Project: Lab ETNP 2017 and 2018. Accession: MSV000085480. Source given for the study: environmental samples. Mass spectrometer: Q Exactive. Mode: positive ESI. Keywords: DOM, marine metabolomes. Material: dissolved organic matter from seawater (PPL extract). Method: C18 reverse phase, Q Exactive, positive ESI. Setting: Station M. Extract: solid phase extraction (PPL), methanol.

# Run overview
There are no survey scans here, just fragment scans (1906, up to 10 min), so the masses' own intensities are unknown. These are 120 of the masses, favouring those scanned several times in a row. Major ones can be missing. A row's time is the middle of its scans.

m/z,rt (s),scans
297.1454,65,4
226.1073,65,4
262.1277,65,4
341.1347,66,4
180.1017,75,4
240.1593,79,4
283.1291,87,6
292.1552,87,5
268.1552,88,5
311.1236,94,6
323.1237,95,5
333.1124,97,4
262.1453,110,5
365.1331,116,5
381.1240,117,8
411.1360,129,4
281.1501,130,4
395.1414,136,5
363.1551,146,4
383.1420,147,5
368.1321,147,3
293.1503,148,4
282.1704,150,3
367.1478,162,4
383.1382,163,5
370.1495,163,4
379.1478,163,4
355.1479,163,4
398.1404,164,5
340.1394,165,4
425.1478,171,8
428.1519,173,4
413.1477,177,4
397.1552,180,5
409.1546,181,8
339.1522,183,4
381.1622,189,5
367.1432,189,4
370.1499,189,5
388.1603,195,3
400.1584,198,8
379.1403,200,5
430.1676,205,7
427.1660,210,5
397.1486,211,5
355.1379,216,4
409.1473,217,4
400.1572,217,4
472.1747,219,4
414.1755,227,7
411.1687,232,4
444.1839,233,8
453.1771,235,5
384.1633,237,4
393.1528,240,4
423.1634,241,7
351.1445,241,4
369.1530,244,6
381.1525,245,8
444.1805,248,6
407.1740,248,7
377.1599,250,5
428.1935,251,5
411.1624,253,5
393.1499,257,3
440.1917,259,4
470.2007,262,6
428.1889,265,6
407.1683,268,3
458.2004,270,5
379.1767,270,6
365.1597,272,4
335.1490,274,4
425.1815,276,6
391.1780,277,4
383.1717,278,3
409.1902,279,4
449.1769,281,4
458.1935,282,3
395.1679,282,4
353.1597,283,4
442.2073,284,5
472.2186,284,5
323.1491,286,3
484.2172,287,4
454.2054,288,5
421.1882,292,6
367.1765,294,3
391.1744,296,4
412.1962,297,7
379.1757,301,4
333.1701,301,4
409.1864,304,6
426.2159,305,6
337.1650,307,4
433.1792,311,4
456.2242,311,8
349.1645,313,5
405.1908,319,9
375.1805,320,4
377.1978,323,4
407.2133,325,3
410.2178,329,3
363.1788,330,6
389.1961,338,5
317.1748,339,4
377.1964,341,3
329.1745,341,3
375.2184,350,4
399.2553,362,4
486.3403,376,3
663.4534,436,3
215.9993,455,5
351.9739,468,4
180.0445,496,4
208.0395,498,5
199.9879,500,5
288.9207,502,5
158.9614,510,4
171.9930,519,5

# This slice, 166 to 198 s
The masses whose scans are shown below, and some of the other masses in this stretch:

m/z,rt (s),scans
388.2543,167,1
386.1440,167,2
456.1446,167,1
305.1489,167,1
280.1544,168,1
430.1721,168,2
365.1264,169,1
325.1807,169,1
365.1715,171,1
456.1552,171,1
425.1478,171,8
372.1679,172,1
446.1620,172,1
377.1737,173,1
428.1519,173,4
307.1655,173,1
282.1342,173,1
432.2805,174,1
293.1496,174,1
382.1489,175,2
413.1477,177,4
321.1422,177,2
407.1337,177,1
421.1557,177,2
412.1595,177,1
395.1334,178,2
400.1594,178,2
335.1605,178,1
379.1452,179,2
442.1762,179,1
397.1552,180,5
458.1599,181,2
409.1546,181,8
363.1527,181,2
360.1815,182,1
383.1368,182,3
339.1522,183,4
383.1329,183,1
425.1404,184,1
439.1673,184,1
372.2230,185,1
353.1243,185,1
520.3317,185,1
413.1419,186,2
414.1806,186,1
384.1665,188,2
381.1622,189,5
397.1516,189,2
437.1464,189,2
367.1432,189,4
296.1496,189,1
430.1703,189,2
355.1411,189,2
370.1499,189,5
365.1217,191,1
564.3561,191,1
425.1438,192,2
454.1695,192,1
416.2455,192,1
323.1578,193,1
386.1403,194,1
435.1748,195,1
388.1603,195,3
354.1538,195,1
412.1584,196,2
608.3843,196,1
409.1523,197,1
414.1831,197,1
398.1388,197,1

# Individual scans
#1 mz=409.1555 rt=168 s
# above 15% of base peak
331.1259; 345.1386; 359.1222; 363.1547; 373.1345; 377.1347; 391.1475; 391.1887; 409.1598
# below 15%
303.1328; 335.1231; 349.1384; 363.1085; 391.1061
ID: Probably not a sample metabolite as such: calcium adduct ion, CaC14H31N3O6S+. Estimated probability 0.69.

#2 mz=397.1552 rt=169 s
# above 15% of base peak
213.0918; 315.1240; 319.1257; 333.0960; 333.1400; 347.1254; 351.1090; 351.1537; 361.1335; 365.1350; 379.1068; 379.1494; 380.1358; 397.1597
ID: Probably not a sample metabolite as such: calcium adduct ion, CaC15H33O7S+. Estimated probability 0.68.

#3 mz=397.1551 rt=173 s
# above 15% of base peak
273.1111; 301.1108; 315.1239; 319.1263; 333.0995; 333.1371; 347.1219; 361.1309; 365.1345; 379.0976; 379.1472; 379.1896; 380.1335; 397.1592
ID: Probably not a sample metabolite as such: calcium adduct ion, CaC15H33O7S+. Estimated probability 0.68.

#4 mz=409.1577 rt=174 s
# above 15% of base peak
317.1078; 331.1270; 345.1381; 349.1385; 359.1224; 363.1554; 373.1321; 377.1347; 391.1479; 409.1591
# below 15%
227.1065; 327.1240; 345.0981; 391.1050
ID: Probably not a sample metabolite as such: calcium adduct ion, CaC14H31N3O6S+. Estimated probability 0.69.

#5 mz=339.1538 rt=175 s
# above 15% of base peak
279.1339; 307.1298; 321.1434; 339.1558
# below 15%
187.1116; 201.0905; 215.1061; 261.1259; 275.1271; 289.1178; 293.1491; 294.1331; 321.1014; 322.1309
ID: Fragments: 321.1434 C16H21N2O5+, 307.1298 C15H19N2O5+. Tentative composition C16H23N2O6+. Estimated probability 0.65.

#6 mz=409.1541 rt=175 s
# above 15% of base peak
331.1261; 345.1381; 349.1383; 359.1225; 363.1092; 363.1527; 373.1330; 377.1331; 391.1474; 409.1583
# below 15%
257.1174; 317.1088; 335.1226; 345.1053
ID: Probably not a sample metabolite as such: calcium adduct ion, CaC14H31N3O6S+. Estimated probability 0.69.

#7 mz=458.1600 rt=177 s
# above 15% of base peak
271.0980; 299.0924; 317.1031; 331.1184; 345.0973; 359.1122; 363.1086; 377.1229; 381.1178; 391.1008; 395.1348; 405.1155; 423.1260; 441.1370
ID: No confident match or formula.

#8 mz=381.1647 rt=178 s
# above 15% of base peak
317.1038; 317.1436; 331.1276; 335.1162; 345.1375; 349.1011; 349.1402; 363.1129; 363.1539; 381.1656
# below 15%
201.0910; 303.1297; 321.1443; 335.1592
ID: Tentative composition C18H25N2O7+. This ion alone may not settle the call. Estimated probability 0.67.

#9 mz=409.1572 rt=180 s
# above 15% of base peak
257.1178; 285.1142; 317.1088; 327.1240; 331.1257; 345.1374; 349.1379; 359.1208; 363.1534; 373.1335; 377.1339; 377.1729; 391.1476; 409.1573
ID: Candidate ion formulas, none certain: C23H25N2O3S+ 0.29. Precursor loses H2O to 391.1476.

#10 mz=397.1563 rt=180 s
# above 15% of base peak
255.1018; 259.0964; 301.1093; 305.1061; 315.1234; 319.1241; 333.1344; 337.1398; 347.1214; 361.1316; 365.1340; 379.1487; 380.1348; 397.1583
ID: Probably not a sample metabolite as such: calcium adduct ion, CaC15H32NO6Cl+. Estimated probability 0.68.

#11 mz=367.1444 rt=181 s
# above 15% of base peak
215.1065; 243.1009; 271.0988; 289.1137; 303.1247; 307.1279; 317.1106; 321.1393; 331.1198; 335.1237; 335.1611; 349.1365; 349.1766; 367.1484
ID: Tentative composition C21H20FN2O3+. This scan alone may not settle the call. Estimated probability 0.70.

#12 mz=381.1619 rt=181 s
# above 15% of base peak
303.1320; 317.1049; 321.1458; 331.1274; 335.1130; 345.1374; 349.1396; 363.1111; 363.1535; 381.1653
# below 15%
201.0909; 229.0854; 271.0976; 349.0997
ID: Probably not a sample metabolite as such: calcium adduct ion, CaC15H33O6S+. Estimated probability 0.62.

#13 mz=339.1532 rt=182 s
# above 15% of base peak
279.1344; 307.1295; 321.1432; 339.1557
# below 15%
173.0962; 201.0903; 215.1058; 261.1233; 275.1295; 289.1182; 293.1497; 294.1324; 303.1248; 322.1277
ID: Fragments: 322.1277 C16H20NO6+, 321.1432 C16H21N2O5+, 307.1295 C15H19N2O5+, 293.1497 C15H21N2O4+, 279.1344 C14H19N2O4+, 173.0962 C12H13O+. Tentative composition C16H23N2O6+. Estimated probability 0.65.

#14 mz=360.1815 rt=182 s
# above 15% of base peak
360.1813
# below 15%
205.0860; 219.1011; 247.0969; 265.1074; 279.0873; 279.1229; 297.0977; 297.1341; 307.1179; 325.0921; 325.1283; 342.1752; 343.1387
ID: Not annotated.

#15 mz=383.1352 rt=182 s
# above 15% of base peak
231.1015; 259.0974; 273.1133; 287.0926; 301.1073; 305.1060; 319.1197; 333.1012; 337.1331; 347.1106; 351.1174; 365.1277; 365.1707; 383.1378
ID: Peaks explained: 301.1073 C17H17O5+, 287.0926 C16H15O5+, 259.0974 C15H15O4+, 231.1015 C14H15O3+. Likely formula C18H22O9 ([M+H]+, ion C18H23O9+). Estimated probability 0.87.

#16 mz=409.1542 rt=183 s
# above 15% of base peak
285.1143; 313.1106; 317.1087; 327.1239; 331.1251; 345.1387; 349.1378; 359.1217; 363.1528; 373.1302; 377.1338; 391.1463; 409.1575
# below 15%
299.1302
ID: Probably not a sample metabolite as such: calcium adduct ion, CaC14H31N3O6S+. Estimated probability 0.69.

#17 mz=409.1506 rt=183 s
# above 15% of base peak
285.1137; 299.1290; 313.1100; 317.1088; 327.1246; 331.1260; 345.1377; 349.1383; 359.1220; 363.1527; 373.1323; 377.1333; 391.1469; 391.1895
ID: Not annotated.

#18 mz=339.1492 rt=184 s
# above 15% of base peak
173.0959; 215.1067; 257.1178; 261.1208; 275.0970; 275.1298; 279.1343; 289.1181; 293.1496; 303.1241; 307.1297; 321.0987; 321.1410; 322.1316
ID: Probably not a sample metabolite as such: calcium adduct ion, CaC11H29N3O4S+. Estimated probability 0.60.

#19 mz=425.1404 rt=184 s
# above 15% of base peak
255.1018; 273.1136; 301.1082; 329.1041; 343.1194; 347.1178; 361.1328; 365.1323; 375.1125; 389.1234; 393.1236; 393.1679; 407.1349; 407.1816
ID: Probably not a sample metabolite as such: calcium adduct ion, CaC15H31NO8S+. This scan alone may not settle the call. Estimated probability 0.69.

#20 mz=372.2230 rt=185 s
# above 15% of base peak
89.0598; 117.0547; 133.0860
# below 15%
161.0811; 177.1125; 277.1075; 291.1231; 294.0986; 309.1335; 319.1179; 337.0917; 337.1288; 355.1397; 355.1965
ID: Assigned ions: 161.0811 C7H13O4+, 133.0860 C6H13O3+, 117.0547 C5H9O3+, 89.0598 C4H9O2+. Tentatively COC(=O)COCCOCCOCCOCCOCCOCCO or a related isomer (C15H30O9, [M+NH4]+). Estimated probability 0.51. Likely class: Carboxylic acids and derivatives.
Possible structures for C15H30O9 [M+NH4]+ (probability):
17% COC(=O)COCCOCCOCCOCCOCCOCCO
4% O=C(O)CCOCCOCCOCCOCCOCCOCCO
79% something else

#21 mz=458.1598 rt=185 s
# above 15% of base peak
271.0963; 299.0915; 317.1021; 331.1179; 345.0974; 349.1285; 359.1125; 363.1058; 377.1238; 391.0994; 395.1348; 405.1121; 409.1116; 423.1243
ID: Candidate ion formulas, none certain: C19H28N3O8S+ 0.71. Assuming C19H28N3O8S+: fragment formulas: 423.1243 C19H23N2O7S+, 405.1121 C19H21N2O6S+. Precursor loses H2O + NH3 to 423.1243.

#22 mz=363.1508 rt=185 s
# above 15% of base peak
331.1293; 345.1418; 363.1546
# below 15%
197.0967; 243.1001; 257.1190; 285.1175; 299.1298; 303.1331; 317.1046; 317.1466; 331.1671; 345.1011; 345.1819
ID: Probably not a sample metabolite as such: calcium adduct ion, CaC13H29N3O4S+. Estimated probability 0.54.

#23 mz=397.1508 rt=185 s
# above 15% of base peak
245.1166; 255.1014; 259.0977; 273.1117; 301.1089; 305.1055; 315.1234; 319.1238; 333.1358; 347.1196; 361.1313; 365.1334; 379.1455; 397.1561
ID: Tentative composition C19H25O9+. This ion alone may not settle the call. Estimated probability 0.79.

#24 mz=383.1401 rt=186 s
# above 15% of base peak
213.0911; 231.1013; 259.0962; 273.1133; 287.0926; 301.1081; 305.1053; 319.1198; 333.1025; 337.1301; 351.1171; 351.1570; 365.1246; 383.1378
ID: Probably not a sample metabolite as such: calcium adduct ion, CaC12H29N3O6S+. Estimated probability 0.73.

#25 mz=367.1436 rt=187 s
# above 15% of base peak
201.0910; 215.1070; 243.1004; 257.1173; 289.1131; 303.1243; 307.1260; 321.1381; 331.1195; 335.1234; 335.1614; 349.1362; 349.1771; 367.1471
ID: Tentative composition C21H20FN2O3+. This scan alone may not settle the call. Estimated probability 0.65.

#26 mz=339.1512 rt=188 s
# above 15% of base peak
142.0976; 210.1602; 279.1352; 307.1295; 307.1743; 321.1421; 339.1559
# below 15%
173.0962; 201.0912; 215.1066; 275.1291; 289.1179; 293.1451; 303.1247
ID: Probably not a sample metabolite as such: calcium adduct ion, CaC16H29NO2S+. Estimated probability 0.51.

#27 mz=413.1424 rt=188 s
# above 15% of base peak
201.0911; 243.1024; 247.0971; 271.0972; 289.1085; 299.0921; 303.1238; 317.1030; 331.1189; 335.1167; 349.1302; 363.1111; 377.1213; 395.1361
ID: Likely formula C19H24O10 ([M+H]+, ion C19H25O10+). This scan alone may not settle the call. Estimated probability 0.73.

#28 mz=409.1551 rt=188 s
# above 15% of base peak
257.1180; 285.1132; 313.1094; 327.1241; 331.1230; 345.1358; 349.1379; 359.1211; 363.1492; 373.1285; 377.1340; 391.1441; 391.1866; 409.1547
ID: Probably not a sample metabolite as such: calcium adduct ion, CaC14H31N3O6S+. Estimated probability 0.69.

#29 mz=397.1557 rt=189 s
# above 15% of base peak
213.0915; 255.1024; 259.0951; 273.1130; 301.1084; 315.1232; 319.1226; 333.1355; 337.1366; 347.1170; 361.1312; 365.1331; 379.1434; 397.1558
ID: Probably not a sample metabolite as such: calcium adduct ion, CaC15H33O7S+. Estimated probability 0.68.

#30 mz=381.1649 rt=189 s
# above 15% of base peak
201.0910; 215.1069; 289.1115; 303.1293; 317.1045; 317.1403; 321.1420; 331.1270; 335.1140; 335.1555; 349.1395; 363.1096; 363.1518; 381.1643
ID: Precursor loses CH4O to 349.1395.

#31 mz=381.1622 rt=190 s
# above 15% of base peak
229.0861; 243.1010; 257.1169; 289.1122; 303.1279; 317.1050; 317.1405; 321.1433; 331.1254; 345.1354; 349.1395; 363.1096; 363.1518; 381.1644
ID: Probably not a sample metabolite as such: calcium adduct ion, CaC15H33O6S+. Estimated probability 0.62.

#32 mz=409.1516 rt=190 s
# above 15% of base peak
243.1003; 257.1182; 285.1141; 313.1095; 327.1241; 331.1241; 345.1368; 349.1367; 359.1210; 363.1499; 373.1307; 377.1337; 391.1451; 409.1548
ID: Precursor loses 2 H2O to 373.1307, CH2O2 + H2O to 345.1368.

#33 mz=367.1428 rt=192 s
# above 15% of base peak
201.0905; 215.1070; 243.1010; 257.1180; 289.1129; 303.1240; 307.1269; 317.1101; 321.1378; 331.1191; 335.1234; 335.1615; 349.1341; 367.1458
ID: Precursor loses CH2O2 to 321.1378.

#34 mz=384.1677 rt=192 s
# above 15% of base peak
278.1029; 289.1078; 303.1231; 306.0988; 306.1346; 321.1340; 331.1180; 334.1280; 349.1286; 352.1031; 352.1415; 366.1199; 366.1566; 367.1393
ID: Reads as metal adduct ion. Estimated probability 0.62.

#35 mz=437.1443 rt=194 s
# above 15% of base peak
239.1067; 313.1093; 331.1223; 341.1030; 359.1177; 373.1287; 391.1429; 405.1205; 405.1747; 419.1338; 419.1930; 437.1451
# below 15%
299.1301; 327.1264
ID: Assigned ions: 419.1338 C21H23O9+, 373.1287 C20H21O7+, 341.1030 C19H17O6+. Composition C21H25O10+; not identified further.

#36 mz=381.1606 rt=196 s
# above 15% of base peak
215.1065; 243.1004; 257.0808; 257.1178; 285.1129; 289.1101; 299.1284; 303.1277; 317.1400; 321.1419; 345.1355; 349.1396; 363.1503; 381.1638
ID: Probably not a sample metabolite as such: calcium adduct ion, CaC13H31N3O5S+. This scan alone may not settle the call. Estimated probability 0.71.

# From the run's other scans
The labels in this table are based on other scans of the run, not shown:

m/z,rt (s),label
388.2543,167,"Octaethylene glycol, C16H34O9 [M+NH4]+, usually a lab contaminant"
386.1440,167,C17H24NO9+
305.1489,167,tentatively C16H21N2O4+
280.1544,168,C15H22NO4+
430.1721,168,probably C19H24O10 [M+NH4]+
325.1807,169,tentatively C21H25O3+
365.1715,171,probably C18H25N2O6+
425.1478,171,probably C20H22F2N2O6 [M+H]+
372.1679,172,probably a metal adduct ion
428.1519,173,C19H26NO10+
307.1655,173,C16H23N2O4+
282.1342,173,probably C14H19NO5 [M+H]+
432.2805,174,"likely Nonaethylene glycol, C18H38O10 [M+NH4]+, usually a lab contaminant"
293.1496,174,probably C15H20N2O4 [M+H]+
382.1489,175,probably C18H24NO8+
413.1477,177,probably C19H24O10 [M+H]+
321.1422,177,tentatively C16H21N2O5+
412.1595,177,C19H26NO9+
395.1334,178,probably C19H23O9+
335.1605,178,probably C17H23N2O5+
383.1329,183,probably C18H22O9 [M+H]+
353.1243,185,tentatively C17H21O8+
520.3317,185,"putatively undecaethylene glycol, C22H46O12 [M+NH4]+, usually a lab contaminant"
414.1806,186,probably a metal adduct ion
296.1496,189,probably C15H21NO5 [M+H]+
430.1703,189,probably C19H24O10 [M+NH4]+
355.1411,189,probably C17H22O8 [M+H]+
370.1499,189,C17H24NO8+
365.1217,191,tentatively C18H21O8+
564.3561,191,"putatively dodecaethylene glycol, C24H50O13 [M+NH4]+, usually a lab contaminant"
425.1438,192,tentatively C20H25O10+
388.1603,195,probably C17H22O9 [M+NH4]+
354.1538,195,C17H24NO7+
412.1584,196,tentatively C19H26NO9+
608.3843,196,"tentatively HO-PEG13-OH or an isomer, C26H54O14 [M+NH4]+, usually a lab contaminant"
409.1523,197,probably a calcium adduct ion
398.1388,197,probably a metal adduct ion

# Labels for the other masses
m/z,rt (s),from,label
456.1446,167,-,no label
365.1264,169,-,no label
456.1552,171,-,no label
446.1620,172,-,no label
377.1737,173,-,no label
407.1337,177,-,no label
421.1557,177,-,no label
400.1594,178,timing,probably [M+NH4]+ of the molecule that gives 383.1329 (C18H22O9)
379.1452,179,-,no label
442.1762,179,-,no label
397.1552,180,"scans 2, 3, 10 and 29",probably a calcium adduct ion
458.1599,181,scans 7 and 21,no label
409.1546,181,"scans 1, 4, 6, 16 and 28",probably a calcium adduct ion
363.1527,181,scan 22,probably a calcium adduct ion
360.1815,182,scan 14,no label
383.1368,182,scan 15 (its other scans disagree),probably C18H22O9 [M+H]+
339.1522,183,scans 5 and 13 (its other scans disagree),tentatively C16H23N2O6+
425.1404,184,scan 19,probably a calcium adduct ion
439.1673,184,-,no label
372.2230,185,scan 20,"tentatively COC(=O)COCCOCCOCCOCCOCCOCCO or an isomer, C15H30O9 [M+NH4]+, usually a lab contaminant"
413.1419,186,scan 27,probably C19H24O10 [M+H]+
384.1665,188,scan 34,probably a metal adduct ion
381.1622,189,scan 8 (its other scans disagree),tentatively C18H25N2O7+
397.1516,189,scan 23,tentatively C19H25O9+
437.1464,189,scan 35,probably C21H25O10+
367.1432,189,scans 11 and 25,tentatively C21H20FN2O3+
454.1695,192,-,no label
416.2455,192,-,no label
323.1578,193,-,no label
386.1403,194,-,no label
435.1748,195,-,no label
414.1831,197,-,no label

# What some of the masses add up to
- At 183 s, 2 masses probably come from one molecule, C18H22O9: 383.1329 [M+H]+ and 400.1594 [M+NH4]+.